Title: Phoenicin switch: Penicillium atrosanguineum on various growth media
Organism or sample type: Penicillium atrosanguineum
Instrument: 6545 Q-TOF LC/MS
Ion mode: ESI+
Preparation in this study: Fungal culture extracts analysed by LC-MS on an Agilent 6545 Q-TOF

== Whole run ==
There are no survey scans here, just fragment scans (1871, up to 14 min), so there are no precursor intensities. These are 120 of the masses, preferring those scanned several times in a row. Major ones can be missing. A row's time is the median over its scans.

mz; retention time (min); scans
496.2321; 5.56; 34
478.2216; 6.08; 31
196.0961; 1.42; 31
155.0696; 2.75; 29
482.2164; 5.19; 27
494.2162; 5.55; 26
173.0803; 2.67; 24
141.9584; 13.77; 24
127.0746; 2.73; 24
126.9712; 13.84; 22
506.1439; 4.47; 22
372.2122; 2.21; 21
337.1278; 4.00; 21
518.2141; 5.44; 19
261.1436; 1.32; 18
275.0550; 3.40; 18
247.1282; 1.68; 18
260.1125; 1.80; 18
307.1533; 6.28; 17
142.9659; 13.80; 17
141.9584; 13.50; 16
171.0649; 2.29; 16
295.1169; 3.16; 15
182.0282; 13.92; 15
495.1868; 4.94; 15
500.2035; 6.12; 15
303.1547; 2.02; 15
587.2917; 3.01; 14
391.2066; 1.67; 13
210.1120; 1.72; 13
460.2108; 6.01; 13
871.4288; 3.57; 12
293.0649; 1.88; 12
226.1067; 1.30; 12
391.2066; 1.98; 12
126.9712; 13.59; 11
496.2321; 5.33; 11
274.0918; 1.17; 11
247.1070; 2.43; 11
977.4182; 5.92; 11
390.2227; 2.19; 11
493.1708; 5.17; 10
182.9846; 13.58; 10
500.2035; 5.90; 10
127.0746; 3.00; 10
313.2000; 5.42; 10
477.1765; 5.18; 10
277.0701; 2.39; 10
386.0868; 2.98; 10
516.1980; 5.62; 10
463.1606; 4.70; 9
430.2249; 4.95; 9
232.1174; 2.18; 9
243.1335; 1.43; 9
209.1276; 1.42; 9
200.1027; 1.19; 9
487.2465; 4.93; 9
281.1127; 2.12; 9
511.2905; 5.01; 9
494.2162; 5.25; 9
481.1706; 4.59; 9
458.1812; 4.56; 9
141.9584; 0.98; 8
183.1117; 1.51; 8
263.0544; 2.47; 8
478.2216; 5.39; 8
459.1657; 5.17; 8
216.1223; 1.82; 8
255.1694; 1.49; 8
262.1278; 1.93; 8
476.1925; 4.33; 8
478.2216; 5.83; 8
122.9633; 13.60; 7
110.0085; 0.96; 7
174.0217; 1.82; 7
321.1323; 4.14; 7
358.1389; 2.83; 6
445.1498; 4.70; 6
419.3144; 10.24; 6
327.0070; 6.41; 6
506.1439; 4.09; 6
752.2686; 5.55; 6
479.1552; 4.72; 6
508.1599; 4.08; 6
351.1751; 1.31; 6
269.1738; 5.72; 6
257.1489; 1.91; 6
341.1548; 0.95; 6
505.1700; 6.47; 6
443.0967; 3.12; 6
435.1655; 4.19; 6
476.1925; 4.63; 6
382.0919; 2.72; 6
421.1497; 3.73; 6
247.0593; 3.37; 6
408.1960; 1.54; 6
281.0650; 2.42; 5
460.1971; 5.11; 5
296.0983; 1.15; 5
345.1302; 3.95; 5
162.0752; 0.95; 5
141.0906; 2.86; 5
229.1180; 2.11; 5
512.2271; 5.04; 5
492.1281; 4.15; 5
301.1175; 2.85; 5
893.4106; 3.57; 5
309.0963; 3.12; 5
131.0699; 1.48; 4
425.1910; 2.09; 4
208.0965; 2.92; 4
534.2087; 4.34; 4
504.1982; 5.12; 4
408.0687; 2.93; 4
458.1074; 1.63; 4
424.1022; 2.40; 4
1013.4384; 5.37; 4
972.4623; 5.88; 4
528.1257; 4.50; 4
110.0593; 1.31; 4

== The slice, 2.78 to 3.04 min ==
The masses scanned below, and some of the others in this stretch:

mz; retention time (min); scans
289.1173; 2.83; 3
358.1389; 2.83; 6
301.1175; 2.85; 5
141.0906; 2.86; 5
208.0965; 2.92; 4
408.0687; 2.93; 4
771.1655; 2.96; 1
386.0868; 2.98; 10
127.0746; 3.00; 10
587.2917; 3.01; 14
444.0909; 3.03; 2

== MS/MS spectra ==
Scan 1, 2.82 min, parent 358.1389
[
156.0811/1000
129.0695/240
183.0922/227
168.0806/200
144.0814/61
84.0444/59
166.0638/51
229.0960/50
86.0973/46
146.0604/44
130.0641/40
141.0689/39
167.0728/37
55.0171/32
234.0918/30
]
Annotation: Tentative composition C18H20N3O5+. Estimated probability 0.73.
Peak assignments: m/z 84.0444 C4H6NO+; m/z 86.0973 C5H12N+; m/z 129.0695 C10H9+; m/z 130.0641 C9H8N+; m/z 144.0814 C10H10N+; m/z 146.0604 C9H8NO+; m/z 156.0811 C11H10N+; m/z 166.0638 C12H8N+; m/z 168.0806 C12H10N+; m/z 183.0922 C12H11N2+; m/z 229.0960 C13H13N2O2+

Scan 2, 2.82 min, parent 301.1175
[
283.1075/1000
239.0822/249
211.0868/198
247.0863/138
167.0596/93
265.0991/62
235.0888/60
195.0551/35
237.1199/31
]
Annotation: [M+H]+ of C16H16N2O4; best candidate, uncertain: 3,4,5-trihydroxy-1-(9H-pyrido[3,4-b]indol-1-yl)pentan-1-one, O=C(CC(O)C(O)CO)c1nccc2c1[nH]c1ccccc12. Estimated probability 0.62.
Peak assignments: m/z 167.0596 C11H7N2+; m/z 211.0868 C13H11N2O+; m/z 239.0822 C14H11N2O2+; m/z 247.0863 C16H11N2O+; m/z 283.1075 C16H15N2O3+
Ranked candidates for C16H16N2O4 [M+H]+: 3,4,5-trihydroxy-1-(9H-pyrido[3,4-b]indol-1-yl)pentan-1-one, O=C(CC(O)C(O)CO)c1nccc2c1[nH]c1ccccc12 0.62; 3,4,5-trihydroxy-2-(9H-pyrido[3,4-b]indol-1-yl)pentanal, O=CC(c1nccc2c1[nH]c1ccccc12)C(O)C(O)CO 0.03; not listed 0.35

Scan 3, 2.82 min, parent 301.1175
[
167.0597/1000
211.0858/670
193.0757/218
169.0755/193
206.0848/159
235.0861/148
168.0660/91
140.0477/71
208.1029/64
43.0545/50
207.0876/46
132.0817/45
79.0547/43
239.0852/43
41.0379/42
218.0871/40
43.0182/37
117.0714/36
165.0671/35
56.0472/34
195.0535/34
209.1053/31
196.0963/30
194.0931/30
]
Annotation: Likely formula C16H16N2O4 ([M+H]+, ion C16H17N2O4+). Estimated probability 0.97.
Peak assignments: m/z 41.0379 C3H5+; m/z 43.0545 C3H7+; m/z 79.0547 C6H7+; m/z 167.0597 C11H7N2+; m/z 169.0755 C11H9N2+; m/z 193.0757 C13H9N2+; m/z 211.0858 C13H11N2O+; m/z 235.0861 C15H11N2O+
Ranked candidates for C16H16N2O4 [M+H]+: 3,4,5-trihydroxy-1-(9H-pyrido[3,4-b]indol-1-yl)pentan-1-one, O=C(CC(O)C(O)CO)c1nccc2c1[nH]c1ccccc12 0.51; not listed 0.49

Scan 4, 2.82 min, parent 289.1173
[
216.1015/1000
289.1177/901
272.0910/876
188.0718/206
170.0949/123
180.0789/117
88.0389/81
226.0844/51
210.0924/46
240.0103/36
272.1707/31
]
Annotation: [M+H]+ of C15H16N2O4; best candidate, uncertain: O=C(O)CCC1NC(C(=O)O)Cc2c1[nH]c1ccccc21. Estimated probability 0.58.
Peak assignments: m/z 88.0389 C3H6NO2+; m/z 170.0949 C12H12N+; m/z 180.0789 C10H12O3+•; m/z 216.1015 C13H14NO2+; m/z 226.0844 C14H12NO2+; m/z 272.0910 C15H14NO4+; m/z 289.1177 precursor
Ranked candidates for C15H16N2O4 [M+H]+: O=C(O)CCC1NC(C(=O)O)Cc2c1[nH]c1ccccc21 0.58; O=C(O)CCC1(C(=O)O)NCCc2c1[nH]c1ccccc21 0.04; not listed 0.38

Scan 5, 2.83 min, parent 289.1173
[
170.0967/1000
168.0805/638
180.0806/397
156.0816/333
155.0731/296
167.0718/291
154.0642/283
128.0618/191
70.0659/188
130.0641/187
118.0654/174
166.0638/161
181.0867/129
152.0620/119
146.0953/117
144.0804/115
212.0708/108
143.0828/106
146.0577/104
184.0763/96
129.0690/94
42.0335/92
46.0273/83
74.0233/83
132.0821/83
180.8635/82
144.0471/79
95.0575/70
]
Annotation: [M+H]+ of C15H16N2O4; a weak lead is O=C(O)CCC1NC(C(=O)O)Cc2c1[nH]c1ccccc21 or something close to it. Estimated probability 0.51.
Peak assignments: m/z 42.0335 C2H4N+; m/z 70.0659 C4H8N+; m/z 74.0233 C2H4NO2+; m/z 118.0654 C8H8N+; m/z 128.0618 C10H8+•; m/z 129.0690 C10H9+; m/z 130.0641 C9H8N+; m/z 144.0804 C10H10N+; m/z 146.0953 C10H12N+; m/z 152.0620 C12H8+•; m/z 154.0642 C11H8N+; m/z 155.0731 C11H9N+•; m/z 166.0638 C12H8N+; m/z 167.0718 C12H9N+•; m/z 168.0805 C12H10N+; m/z 170.0967 C12H12N+; m/z 180.0806 C13H10N+; m/z 184.0763 C12H10NO+; m/z 212.0708 C13H10NO2+
Ranked candidates for C15H16N2O4 [M+H]+: O=C(O)CCC1NC(C(=O)O)Cc2c1[nH]c1ccccc21 0.37; O=C(O)CCC1(C(=O)O)NCCc2c1[nH]c1ccccc21 0.07; not listed 0.56

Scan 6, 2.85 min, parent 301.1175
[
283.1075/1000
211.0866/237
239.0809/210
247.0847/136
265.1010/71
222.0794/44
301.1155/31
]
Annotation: [M+H]+ of C16H16N2O4; best candidate, uncertain: 3,4,5-trihydroxy-1-(9H-pyrido[3,4-b]indol-1-yl)pentan-1-one, O=C(CC(O)C(O)CO)c1nccc2c1[nH]c1ccccc12. Estimated probability 0.64.
Peak assignments: m/z 211.0866 C13H11N2O+; m/z 239.0809 C14H11N2O2+; m/z 247.0847 C16H11N2O+; m/z 283.1075 C16H15N2O3+; m/z 301.1155 precursor
Ranked candidates for C16H16N2O4 [M+H]+: 3,4,5-trihydroxy-1-(9H-pyrido[3,4-b]indol-1-yl)pentan-1-one, O=C(CC(O)C(O)CO)c1nccc2c1[nH]c1ccccc12 0.64; 3,4,5-trihydroxy-2-(9H-pyrido[3,4-b]indol-1-yl)pentanal, O=CC(c1nccc2c1[nH]c1ccccc12)C(O)C(O)CO 0.03; not listed 0.33

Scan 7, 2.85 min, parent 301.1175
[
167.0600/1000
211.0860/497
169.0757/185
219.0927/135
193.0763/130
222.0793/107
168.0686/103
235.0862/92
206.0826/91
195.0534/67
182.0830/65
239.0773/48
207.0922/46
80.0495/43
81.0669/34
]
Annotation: [M+H]+ of C16H16N2O4; best candidate, uncertain: 3,4,5-trihydroxy-1-(9H-pyrido[3,4-b]indol-1-yl)pentan-1-one, O=C(CC(O)C(O)CO)c1nccc2c1[nH]c1ccccc12. Estimated probability 0.51.
Peak assignments: m/z 80.0495 C5H6N+; m/z 167.0600 C11H7N2+; m/z 168.0686 C11H8N2+•; m/z 169.0757 C11H9N2+; m/z 193.0763 C13H9N2+; m/z 207.0922 C14H11N2+; m/z 211.0860 C13H11N2O+; m/z 222.0793 C14H10N2O+•; m/z 235.0862 C15H11N2O+
Ranked candidates for C16H16N2O4 [M+H]+: 3,4,5-trihydroxy-1-(9H-pyrido[3,4-b]indol-1-yl)pentan-1-one, O=C(CC(O)C(O)CO)c1nccc2c1[nH]c1ccccc12 0.51; not listed 0.49

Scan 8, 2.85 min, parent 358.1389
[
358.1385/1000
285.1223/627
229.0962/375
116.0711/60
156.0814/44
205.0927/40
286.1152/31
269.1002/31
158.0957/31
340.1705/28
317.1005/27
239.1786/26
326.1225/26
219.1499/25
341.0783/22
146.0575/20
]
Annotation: Likely formula C18H19N3O5 ([M+H]+, ion C18H20N3O5+). This scan alone may not settle the call. Estimated probability 0.74.
Peak assignments: m/z 116.0711 C5H10NO2+; m/z 156.0814 C11H10N+; m/z 158.0957 C11H12N+; m/z 229.0962 C13H13N2O2+; m/z 285.1223 C16H17N2O3+; m/z 358.1385 precursor

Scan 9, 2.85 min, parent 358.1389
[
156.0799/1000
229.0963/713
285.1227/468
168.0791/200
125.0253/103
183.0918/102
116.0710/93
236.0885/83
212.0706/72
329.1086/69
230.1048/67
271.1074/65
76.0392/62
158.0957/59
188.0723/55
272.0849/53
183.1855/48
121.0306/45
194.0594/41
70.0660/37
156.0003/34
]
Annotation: Tentative composition C18H20N3O5+. Estimated probability 0.68.
Peak assignments: m/z 76.0392 C2H6NO2+; m/z 116.0710 C5H10NO2+; m/z 156.0799 C11H10N+; m/z 158.0957 C11H12N+; m/z 183.0918 C12H11N2+; m/z 194.0594 C13H8NO+; m/z 212.0706 C13H10NO2+; m/z 229.0963 C13H13N2O2+; m/z 271.1074 C15H15N2O3+; m/z 285.1227 C16H17N2O3+

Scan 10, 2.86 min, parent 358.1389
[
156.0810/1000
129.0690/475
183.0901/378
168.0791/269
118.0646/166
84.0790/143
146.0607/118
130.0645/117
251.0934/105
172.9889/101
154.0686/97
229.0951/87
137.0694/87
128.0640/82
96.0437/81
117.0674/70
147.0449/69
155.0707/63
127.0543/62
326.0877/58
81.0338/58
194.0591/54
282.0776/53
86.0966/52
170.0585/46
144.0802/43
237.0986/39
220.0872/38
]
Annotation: Likely formula C18H19N3O5 ([M+H]+, ion C18H20N3O5+). Estimated probability 0.80.
Peak assignments: m/z 81.0338 C5H5O+; m/z 86.0966 C5H12N+; m/z 96.0437 C5H6NO+; m/z 118.0646 C8H8N+; m/z 127.0543 C10H7+; m/z 129.0690 C10H9+; m/z 130.0645 C9H8N+; m/z 144.0802 C10H10N+; m/z 146.0607 C9H8NO+; m/z 155.0707 C8H11O3+; m/z 156.0810 C11H10N+; m/z 170.0585 C11H8NO+; m/z 183.0901 C12H11N2+; m/z 194.0591 C13H8NO+; m/z 229.0951 C13H13N2O2+; m/z 251.0934 C16H13NO2+•

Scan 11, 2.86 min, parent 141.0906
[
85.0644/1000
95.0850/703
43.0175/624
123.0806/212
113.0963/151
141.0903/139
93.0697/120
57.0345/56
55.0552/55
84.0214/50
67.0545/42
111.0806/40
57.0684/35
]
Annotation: Ion formula C8H13O2+; adduct and structure open. Estimated probability 0.99.
Peak assignments: m/z 43.0175 C2H3O+; m/z 67.0545 C5H7+; m/z 85.0644 C5H9O+; m/z 93.0697 C7H9+; m/z 95.0850 C7H11+; m/z 113.0963 C7H13O+; m/z 123.0806 C8H11O+; m/z 141.0903 precursor

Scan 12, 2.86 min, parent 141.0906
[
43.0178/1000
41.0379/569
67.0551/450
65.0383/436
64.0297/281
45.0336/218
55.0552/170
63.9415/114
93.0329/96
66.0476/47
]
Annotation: Tentative composition C8H13O2+. Estimated probability 0.82.
Peak assignments: m/z 41.0379 C3H5+; m/z 43.0178 C2H3O+; m/z 45.0336 C2H5O+; m/z 64.0297 C5H4+•; m/z 65.0383 C5H5+; m/z 67.0551 C5H7+; m/z 93.0329 C6H5O+

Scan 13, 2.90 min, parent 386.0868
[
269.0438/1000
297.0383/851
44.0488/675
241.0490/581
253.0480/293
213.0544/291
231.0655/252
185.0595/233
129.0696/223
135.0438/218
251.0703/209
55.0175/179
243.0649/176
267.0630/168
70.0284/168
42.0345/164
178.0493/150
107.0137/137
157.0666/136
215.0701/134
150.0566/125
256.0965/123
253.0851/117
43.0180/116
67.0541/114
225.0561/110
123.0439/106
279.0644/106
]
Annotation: Likely metal adduct ion. Estimated probability 0.67.

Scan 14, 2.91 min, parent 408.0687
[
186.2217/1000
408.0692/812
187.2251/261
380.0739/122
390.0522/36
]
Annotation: Tentative composition C19H15NNaO8+. Another ion of the same compound would help confirm this. Much of the strong signal is not assigned to this ion.

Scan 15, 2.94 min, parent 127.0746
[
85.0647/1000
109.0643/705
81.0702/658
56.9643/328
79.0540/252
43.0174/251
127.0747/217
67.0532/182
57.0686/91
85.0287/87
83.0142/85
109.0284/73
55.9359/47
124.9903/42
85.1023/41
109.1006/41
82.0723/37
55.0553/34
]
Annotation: Ion formula C7H11O2+; adduct and structure open. Estimated probability 1.00.
Peak assignments: m/z 43.0174 C2H3O+; m/z 67.0532 C5H7+; m/z 79.0540 C6H7+; m/z 81.0702 C6H9+; m/z 85.0287 C4H5O2+; m/z 85.0647 C5H9O+; m/z 109.0643 C7H9O+; m/z 127.0747 precursor

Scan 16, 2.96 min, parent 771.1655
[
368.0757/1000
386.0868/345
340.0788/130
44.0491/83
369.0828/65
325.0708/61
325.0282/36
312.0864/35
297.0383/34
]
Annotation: Tentative composition C38H31N2O16+. Estimated probability 0.51.
Peak assignments: m/z 44.0491 C2H6N+; m/z 340.0788 C18H14NO6+; m/z 368.0757 C19H14NO7+; m/z 386.0868 C19H16NO8+

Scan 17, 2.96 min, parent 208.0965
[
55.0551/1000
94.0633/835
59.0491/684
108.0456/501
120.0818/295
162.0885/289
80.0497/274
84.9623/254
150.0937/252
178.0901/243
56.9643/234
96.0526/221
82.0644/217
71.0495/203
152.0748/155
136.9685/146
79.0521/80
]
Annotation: Likely formula C11H13NO3 ([M+H]+, ion C11H14NO3+).

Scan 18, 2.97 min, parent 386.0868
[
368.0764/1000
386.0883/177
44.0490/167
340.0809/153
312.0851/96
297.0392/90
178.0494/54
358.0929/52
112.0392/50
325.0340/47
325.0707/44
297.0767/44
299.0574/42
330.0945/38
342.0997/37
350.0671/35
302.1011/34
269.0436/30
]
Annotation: Tentative composition C19H16NO8+. Estimated probability 0.56.
Peak assignments: m/z 44.0490 C2H6N+; m/z 112.0392 C5H6NO2+; m/z 178.0494 C9H8NO3+; m/z 297.0392 C16H9O6+; m/z 297.0767 C17H13O5+; m/z 312.0851 C17H14NO5+; m/z 325.0340 C17H9O7+; m/z 325.0707 C18H13O6+; m/z 340.0809 C18H14NO6+; m/z 358.0929 C18H16NO7+; m/z 368.0764 C19H14NO7+; m/z 386.0883 precursor

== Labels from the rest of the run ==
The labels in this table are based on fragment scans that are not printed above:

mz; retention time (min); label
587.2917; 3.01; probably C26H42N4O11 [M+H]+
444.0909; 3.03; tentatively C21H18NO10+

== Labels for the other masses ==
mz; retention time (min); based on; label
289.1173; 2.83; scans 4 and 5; tentatively O=C(O)CCC1NC(C(=O)O)Cc2c1[nH]c1ccccc21, C15H16N2O4 [M+H]+
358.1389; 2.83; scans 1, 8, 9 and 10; probably C18H19N3O5 [M+H]+
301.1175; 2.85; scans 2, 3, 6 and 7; tentatively 3,4,5-trihydroxy-1-(9H-pyrido[3,4-b]indol-1-yl)pentan-1-one, C16H16N2O4 [M+H]+
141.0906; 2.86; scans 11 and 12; C8H13O2+
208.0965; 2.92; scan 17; probably C11H13NO3 [M+H]+
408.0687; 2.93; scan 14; tentatively C19H15NNaO8+ (the spectrum may be mixed)
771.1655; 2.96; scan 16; tentatively C38H31N2O16+
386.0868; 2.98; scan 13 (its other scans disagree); probably a metal adduct ion
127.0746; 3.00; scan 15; C7H11O2+